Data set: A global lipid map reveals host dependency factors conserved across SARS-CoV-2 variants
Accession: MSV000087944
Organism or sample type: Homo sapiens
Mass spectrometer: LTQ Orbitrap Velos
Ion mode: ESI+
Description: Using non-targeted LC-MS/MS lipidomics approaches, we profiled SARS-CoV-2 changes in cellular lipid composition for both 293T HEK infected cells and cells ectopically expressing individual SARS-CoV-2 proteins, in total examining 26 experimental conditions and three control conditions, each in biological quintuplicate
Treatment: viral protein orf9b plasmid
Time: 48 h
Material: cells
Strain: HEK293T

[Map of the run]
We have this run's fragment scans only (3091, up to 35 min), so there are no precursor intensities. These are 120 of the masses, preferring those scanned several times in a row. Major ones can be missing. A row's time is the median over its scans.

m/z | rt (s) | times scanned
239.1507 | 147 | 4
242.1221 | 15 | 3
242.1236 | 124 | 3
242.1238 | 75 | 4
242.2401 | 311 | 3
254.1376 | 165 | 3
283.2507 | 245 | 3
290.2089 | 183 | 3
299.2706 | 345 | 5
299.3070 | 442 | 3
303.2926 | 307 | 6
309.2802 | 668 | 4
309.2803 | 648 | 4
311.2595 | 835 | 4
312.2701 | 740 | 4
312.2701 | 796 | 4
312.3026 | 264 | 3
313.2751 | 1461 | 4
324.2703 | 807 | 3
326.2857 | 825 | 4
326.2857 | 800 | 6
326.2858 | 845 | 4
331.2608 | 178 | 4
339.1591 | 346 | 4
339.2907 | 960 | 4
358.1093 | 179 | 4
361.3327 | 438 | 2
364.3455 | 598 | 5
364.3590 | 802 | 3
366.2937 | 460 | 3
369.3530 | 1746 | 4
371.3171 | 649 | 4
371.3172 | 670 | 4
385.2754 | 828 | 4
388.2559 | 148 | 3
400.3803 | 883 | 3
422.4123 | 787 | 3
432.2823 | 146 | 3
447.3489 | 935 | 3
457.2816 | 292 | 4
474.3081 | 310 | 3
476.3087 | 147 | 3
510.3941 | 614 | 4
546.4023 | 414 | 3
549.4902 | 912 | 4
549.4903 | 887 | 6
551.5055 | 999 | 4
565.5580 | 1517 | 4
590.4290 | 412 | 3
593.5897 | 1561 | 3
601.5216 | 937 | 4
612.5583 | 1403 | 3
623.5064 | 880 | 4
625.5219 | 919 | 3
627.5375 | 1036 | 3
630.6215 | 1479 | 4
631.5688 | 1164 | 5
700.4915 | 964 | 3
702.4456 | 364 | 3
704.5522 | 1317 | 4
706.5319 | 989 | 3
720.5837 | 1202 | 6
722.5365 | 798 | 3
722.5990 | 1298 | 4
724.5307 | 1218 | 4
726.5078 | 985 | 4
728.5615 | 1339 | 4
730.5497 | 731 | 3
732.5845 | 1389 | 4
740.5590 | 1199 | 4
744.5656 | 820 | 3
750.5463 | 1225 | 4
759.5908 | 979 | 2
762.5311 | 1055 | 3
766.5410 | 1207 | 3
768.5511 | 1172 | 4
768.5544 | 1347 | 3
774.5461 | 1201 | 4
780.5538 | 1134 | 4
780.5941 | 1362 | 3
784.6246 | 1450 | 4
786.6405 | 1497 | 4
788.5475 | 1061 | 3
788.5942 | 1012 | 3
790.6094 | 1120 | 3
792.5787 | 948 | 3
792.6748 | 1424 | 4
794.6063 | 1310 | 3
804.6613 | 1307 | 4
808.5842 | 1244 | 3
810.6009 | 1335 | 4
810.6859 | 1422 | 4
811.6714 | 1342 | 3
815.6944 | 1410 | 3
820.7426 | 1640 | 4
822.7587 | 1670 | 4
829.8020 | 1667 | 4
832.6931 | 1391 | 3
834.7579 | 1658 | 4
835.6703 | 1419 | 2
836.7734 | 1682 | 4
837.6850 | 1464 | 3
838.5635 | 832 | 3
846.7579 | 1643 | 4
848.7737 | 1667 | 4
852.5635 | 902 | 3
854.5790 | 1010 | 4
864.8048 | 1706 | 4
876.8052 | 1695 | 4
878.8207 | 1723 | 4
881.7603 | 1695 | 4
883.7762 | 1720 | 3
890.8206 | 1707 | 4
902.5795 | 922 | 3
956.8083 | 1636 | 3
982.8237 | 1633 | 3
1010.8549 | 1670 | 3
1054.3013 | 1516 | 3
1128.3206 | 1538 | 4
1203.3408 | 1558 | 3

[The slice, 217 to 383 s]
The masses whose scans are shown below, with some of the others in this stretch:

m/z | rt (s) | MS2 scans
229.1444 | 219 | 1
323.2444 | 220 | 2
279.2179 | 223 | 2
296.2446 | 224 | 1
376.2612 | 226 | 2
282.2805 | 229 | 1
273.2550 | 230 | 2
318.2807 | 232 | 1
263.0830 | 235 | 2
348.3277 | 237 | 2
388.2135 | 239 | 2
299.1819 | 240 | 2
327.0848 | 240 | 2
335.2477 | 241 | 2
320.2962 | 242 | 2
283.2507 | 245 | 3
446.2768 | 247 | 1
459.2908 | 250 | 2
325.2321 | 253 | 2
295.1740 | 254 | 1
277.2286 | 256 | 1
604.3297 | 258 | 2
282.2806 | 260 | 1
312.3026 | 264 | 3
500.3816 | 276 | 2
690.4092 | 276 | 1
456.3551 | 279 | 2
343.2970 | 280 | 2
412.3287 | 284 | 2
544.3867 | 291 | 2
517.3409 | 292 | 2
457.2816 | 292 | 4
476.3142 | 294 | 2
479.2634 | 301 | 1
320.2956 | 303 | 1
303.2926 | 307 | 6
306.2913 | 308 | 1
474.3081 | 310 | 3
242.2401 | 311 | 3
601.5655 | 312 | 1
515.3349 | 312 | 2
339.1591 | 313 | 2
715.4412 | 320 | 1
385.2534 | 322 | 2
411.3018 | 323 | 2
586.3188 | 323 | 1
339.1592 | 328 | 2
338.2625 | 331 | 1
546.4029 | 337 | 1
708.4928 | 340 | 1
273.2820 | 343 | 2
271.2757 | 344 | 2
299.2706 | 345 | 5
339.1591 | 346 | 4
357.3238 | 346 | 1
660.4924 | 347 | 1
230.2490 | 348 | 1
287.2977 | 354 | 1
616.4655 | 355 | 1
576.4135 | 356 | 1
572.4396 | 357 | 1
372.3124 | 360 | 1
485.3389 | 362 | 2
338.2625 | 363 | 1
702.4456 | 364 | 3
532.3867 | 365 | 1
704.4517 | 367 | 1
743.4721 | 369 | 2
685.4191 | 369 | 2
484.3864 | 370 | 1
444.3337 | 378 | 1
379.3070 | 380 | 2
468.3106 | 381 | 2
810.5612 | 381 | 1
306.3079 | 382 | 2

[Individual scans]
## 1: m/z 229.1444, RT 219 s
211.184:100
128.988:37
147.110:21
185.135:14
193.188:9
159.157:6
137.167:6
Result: Composition C12H21O4+; not identified further. A better scan would help confirm this. Some main peaks are unassigned, so the spectrum may be mixed.

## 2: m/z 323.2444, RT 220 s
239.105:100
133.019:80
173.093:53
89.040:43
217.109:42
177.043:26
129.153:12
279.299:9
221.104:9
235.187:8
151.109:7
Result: Composition C16H35O6+; not identified further. A better scan would help confirm this. Some main peaks are unassigned, so the spectrum may be mixed.

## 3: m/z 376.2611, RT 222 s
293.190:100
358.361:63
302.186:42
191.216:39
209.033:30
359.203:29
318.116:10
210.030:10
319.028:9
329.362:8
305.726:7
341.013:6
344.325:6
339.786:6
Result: Ion formula probably C21H34N3O3+. A better scan would help confirm this. Some main peaks are unassigned, so the spectrum may be mixed.

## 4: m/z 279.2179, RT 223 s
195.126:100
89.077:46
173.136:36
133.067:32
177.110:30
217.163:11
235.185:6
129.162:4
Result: Ion formula probably C14H31O5+. A better scan would help confirm this. Some main peaks are unassigned, so the spectrum may be mixed.

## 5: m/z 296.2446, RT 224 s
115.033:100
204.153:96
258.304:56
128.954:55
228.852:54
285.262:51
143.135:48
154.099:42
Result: Ion formula probably C14H34NO5+. This ion alone may not settle the call.

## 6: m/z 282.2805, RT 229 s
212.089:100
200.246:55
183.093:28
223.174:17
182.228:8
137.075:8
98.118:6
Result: Ion formula probably C18H36NO+. Some main peaks are unassigned, so the spectrum may be mixed.

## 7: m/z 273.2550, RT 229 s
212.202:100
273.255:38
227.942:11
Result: Ion formula probably C15H33N2O2+. (p = 0.68)

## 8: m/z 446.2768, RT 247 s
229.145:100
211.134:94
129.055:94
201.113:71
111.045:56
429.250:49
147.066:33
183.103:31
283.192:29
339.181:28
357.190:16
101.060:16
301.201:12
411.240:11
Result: Assigned product ions: 429.250 C22H37O8+, 229.145 C12H21O4+, 211.134 C12H19O3+, 201.113 C10H17O4+, 129.055 C6H9O3+, 111.045 C6H7O2+. Ion C22H40NO8+, likely [M+NH4]+ of C22H36O8; structure open. (p = 0.89).
Possible structures for C22H36O8 [M+NH4]+ (probability): O=C1CCCCC(=O)OCCCCOC(=O)CCCCC(=O)OCCCCCCO1 (in silico), p=9%; CC1(C)COC(=O)CCCCC(=O)OCC(C)(C)COC(=O)CCCCC(=O)OC1, p=4%; O=C1CCCCCCC(=O)OCCCCOC(=O)CCCCC(=O)OCCCCO1 (in silico), p=3%; something else, p=84%

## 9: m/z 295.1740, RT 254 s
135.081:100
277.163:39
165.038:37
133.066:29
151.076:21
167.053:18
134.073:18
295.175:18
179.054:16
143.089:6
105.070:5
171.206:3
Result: Assigned ions: 277.163 C17H25OS+, 165.038 C9H9OS+, 135.081 C9H11O+. Ion formula probably C17H27O2S+. (p = 0.79)

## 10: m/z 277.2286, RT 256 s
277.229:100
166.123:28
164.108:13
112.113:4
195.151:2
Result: Ion formula probably C17H29N2O+. (p = 0.56)

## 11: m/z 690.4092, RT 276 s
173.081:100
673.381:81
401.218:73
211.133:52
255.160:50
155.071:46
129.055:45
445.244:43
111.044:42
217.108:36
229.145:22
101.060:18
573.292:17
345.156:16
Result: Assigned ions: 673.381 C34H57O13+, 173.081 C8H13O4+. Ion C34H60NO13+, likely [M+NH4]+ of C34H56O13; structure open. (p = 0.81) Class: Carboxylic acids and derivatives.

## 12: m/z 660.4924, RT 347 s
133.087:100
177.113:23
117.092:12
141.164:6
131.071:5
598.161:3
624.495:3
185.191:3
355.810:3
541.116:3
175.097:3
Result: [M+NH4]+ of C32H66O12; a weak lead is CCCCCCCCCCOCCOCCOCCOCCOCCOCCOCCOCCOCCOCCOCCO or something close to it. (p = 0.65) Class: Organooxygen compounds.

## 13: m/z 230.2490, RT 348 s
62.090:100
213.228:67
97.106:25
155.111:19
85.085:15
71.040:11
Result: Ion formula probably C14H32NO+. May be an in-source fragment. Some main peaks are unassigned, so the spectrum may be mixed.

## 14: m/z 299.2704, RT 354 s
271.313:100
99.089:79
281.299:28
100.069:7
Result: Composition C17H35N2O2+; not identified further. A better scan would help confirm this. Some main peaks are unassigned, so the spectrum may be mixed.

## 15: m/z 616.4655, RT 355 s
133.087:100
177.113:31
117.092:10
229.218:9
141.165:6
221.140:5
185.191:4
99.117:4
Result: Assigned product ions: 229.218 C14H29O2+, 221.140 C10H21O5+, 177.113 C8H17O4+, 141.165 C10H21+, 133.087 C6H13O3+, 117.092 C6H13O2+. [M+NH4]+ of C30H62O11; a weak lead is CCCCCCCCCCOCCOCCOCCOCCOCCOCCOCCOCCOCCOCCO or something close to it. (p = 0.58) Class: Organooxygen compounds.

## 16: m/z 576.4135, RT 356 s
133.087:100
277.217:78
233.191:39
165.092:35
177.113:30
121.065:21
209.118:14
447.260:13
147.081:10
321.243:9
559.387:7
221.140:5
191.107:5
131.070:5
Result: Fragment formulas: 277.217 C18H29O2+, 133.087 C6H13O3+. [M+NH4]+ of C30H54O9; best candidate, uncertain: Anapoe-X-114, CC(C)(C)CC(C)(C)c1ccc(OCCOCCOCCOCCOCCOCCOCCOCCO)cc1. (p = 0.61). Class: Benzene and substituted derivatives.
Possible structures for C30H54O9 [M+NH4]+ (probability): Anapoe-X-114, CC(C)(C)CC(C)(C)c1ccc(OCCOCCOCCOCCOCCOCCOCCOCCO)cc1, p=61%; something else, p=39%

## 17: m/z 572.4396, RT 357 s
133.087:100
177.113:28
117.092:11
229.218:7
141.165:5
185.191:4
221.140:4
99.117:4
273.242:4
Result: Peaks explained: 229.218 C14H29O2+, 185.191 C12H25O+, 177.113 C8H17O4+, 141.165 C10H21+, 133.087 C6H13O3+, 117.092 C6H13O2+. [M+NH4]+ of C28H58O10; a weak lead is CCCCCCCCCCOCCOCCOCCOCCOCCOCCOCCOCCOCCO or something close to it. (p = 0.50) Class: Organooxygen compounds.

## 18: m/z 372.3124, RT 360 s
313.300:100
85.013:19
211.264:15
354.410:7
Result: Composition C21H42NO4+; not identified further.

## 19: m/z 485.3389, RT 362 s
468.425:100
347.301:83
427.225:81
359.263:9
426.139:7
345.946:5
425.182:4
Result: Ion formula probably C29H45N2O4+. A better scan would help confirm this. Some main peaks are unassigned, so the spectrum may be mixed.

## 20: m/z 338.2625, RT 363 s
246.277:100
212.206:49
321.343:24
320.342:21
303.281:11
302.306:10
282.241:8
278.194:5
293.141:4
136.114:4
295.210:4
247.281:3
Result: Ion formula probably C21H37ClN+. A better scan would help confirm this. Some main peaks are unassigned, so the spectrum may be mixed.

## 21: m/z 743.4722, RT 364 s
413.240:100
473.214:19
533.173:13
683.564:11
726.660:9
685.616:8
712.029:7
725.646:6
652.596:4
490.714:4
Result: Ion formula probably C38H67N2O12+. This ion alone may not settle the call. (p = 0.75)

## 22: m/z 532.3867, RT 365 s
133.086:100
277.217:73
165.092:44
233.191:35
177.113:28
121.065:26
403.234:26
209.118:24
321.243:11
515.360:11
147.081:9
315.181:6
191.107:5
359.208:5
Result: Fragments: 277.217 C18H29O2+, 233.191 C16H25O+, 165.092 C10H13O2+. [M+NH4]+ of C28H50O8, probably CC(C)(C)CC(C)(C)c1ccc(OCCOCCOCCOCCOCCOCCOCCO)cc1. (p = 0.74). Class: Benzene and substituted derivatives.
Possible structures for C28H50O8 [M+NH4]+ (probability): CC(C)(C)CC(C)(C)c1ccc(OCCOCCOCCOCCOCCOCCOCCO)cc1, p=74%; something else, p=26%

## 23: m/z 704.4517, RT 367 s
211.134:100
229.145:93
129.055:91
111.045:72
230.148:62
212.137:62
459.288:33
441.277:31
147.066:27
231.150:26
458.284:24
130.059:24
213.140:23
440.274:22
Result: Ion formula probably C36H64NO12+. The selected precursor is its M+2 isotope peak. (p = 0.65)

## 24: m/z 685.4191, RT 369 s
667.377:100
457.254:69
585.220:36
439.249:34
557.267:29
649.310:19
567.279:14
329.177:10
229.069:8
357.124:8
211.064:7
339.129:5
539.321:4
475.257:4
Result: Ion formula probably C36H61O12+. A better scan would help confirm this. Some main peaks are unassigned, so the spectrum may be mixed.

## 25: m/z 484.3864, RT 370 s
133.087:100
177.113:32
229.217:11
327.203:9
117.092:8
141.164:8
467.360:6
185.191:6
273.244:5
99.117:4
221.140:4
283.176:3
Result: Peaks explained: 229.217 C14H29O2+, 177.113 C8H17O4+, 133.087 C6H13O3+. [M+NH4]+ of C24H50O8; a weak lead is CCCCCCCCCCOCCOCCOCCOCCOCCOCCOCCO or something close to it. (p = 0.56) Class: Organooxygen compounds.

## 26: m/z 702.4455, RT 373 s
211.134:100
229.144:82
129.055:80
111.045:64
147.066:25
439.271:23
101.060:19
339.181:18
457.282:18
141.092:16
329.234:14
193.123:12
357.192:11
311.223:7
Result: Peaks explained: 439.271 C24H39O7+, 229.144 C12H21O4+, 211.134 C12H19O3+, 147.066 C6H11O4+, 129.055 C6H9O3+, 111.045 C6H7O2+. Ion C36H64NO12+, likely [M+NH4]+ of C36H60O12; structure open. (p = 0.77)

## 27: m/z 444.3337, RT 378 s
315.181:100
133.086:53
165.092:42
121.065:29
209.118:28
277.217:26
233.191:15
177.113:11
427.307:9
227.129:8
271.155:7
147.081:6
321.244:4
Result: Assigned product ions: 315.181 C16H27O6+, 209.118 C12H17O3+, 165.092 C10H13O2+, 121.065 C8H9O+. [M+NH4]+ of C24H42O6, probably CC(C)(C)CC(C)(C)c1ccc(OCCOCCOCCOCCOCCO)cc1. (p = 0.71). Class: Benzene and substituted derivatives.
Possible structures for C24H42O6 [M+NH4]+ (probability): CC(C)(C)CC(C)(C)c1ccc(OCCOCCOCCOCCOCCO)cc1, p=71%; CCCCCC(C)(C)c1ccc(OCCOCCOCCOCCOCCO)cc1, p=4%; something else, p=25%

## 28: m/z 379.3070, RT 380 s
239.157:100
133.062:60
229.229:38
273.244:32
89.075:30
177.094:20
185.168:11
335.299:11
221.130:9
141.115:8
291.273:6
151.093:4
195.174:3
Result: Composition C20H43O6+; not identified further. A better scan would help confirm this. Some main peaks are unassigned, so the spectrum may be mixed.

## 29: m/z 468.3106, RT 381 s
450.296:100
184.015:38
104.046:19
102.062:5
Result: Composition C22H47NO7P+; not identified further. A better scan would help confirm this.

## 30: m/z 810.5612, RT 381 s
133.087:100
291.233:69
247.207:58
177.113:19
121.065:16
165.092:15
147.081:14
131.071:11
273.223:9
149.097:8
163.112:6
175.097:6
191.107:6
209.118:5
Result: Assigned product ions: 291.233 C19H31O2+, 247.207 C17H27O+, 177.113 C8H17O4+, 133.087 C6H13O3+. [M+NH4]+ of C41H76O14; a weak lead is CCCCCCCCCc1ccc(OCCOCCOCCOCCOCCOCCOCCOCCOCCOCCOCCOCCOCCO)cc1 or something close to it. (p = 0.53). Class: Phenol ethers.
Possible structures for C41H76O14 [M+NH4]+ (probability): CCCCCCCCCc1ccc(OCCOCCOCCOCCOCCOCCOCCOCCOCCOCCOCCOCCOCCO)cc1, p=38%; CCC(C)CCC(CC)c1ccc(OCCOCCOCCOCCOCCOCCOCCOCCOCCOCCOCCOCCOCCO)cc1, p=6%; CCCCCCC(C)(C)c1ccc(OCCOCCOCCOCCOCCOCCOCCOCCOCCOCCOCCOCCOCCO)cc1, p=5%; CCCCCC(C)(CC)c1ccc(OCCOCCOCCOCCOCCOCCOCCOCCOCCOCCOCCOCCOCCO)cc1, p=4%; something else, p=47%

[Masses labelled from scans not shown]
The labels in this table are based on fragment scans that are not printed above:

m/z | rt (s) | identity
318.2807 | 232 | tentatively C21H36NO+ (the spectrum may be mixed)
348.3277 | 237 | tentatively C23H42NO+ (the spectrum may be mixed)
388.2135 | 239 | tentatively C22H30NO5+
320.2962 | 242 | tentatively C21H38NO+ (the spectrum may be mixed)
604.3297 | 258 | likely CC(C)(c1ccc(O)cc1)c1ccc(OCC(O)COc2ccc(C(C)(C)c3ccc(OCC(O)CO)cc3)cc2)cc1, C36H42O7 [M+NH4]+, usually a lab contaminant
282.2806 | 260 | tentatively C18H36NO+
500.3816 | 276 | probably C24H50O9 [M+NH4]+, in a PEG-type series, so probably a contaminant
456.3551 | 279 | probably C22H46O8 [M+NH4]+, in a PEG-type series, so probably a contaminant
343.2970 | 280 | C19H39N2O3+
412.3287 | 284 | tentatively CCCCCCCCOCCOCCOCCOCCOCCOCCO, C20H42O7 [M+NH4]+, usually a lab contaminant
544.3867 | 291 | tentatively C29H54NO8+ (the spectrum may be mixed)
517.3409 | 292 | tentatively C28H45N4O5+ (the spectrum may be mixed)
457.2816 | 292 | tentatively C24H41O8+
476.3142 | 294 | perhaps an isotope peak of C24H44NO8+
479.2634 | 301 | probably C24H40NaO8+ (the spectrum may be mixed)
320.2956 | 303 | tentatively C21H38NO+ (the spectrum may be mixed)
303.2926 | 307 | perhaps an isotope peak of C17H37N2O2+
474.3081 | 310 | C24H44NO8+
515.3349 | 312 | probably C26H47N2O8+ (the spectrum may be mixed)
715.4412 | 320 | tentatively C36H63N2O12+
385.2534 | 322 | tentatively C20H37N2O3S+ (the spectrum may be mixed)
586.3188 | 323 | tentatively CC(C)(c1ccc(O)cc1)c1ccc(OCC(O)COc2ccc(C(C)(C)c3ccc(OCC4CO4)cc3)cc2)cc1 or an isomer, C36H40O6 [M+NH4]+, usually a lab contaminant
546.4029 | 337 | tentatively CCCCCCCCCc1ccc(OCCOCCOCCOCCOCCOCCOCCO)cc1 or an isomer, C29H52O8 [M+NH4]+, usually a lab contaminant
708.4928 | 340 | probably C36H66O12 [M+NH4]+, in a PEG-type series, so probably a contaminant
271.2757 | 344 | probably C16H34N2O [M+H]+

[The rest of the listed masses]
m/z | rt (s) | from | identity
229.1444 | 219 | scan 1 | probably C12H21O4+ (the spectrum may be mixed)
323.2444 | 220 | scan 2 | probably C16H35O6+ (the spectrum may be mixed)
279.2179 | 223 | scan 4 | tentatively C14H31O5+ (the spectrum may be mixed)
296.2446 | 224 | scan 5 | tentatively C14H34NO5+
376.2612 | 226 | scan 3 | tentatively C21H34N3O3+ (the spectrum may be mixed)
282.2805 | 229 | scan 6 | tentatively C18H36NO+ (the spectrum may be mixed)
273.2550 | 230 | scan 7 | tentatively C15H33N2O2+
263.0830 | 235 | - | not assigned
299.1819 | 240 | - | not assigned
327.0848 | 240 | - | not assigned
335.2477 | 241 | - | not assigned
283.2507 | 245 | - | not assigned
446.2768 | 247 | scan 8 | probably C22H36O8 [M+NH4]+
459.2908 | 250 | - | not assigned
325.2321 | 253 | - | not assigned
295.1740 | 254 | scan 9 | tentatively C17H27O2S+
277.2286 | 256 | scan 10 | tentatively C17H29N2O+
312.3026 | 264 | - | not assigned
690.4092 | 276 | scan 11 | probably C34H56O13 [M+NH4]+
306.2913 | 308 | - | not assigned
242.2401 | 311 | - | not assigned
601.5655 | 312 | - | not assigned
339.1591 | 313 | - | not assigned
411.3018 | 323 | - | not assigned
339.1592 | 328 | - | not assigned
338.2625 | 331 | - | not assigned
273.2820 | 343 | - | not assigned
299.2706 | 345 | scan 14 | probably C17H35N2O2+ (the spectrum may be mixed)
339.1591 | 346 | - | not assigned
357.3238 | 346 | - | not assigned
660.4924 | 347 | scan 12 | tentatively CCCCCCCCCCOCCOCCOCCOCCOCCOCCOCCOCCOCCOCCOCCO or an isomer, C32H66O12 [M+NH4]+, usually a lab contaminant
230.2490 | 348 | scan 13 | tentatively C14H32NO+ (the spectrum may be mixed)
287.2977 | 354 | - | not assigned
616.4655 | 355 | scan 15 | tentatively CCCCCCCCCCOCCOCCOCCOCCOCCOCCOCCOCCOCCOCCO or an isomer, C30H62O11 [M+NH4]+, usually a lab contaminant
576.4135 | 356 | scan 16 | tentatively Anapoe-X-114, C30H54O9 [M+NH4]+, usually a lab contaminant
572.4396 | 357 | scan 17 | tentatively CCCCCCCCCCOCCOCCOCCOCCOCCOCCOCCOCCOCCO or an isomer, C28H58O10 [M+NH4]+, usually a lab contaminant
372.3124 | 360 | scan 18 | probably C21H42NO4+
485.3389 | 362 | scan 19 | tentatively C29H45N2O4+ (the spectrum may be mixed)
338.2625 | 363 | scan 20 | tentatively C21H37ClN+ (the spectrum may be mixed)
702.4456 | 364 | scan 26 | probably C36H60O12 [M+NH4]+
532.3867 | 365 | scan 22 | likely CC(C)(C)CC(C)(C)c1ccc(OCCOCCOCCOCCOCCOCCOCCO)cc1, C28H50O8 [M+NH4]+, usually a lab contaminant
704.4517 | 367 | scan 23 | perhaps an isotope peak of C36H64NO12+
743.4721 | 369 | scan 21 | tentatively C38H67N2O12+
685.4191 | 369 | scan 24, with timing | probably [M+H]+ of the molecule that gives 702.4456 (C36H60O12)
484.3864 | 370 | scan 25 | tentatively CCCCCCCCCCOCCOCCOCCOCCOCCOCCOCCO or an isomer, C24H50O8 [M+NH4]+, usually a lab contaminant
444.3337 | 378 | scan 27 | likely CC(C)(C)CC(C)(C)c1ccc(OCCOCCOCCOCCOCCO)cc1, C24H42O6 [M+NH4]+, usually a lab contaminant
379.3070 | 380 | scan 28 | probably C20H43O6+ (the spectrum may be mixed)
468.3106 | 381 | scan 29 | probably C22H47NO7P+
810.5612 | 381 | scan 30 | tentatively CCCCCCCCCc1ccc(OCCOCCOCCOCCOCCOCCOCCOCCOCCOCCOCCOCCOCCO)cc1 or an isomer, C41H76O14 [M+NH4]+, usually a lab contaminant
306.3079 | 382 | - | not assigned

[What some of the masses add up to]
- At 364 s, 2 masses probably come from one molecule, C36H60O12: 702.4456 [M+NH4]+ and 685.4191 [M+H]+.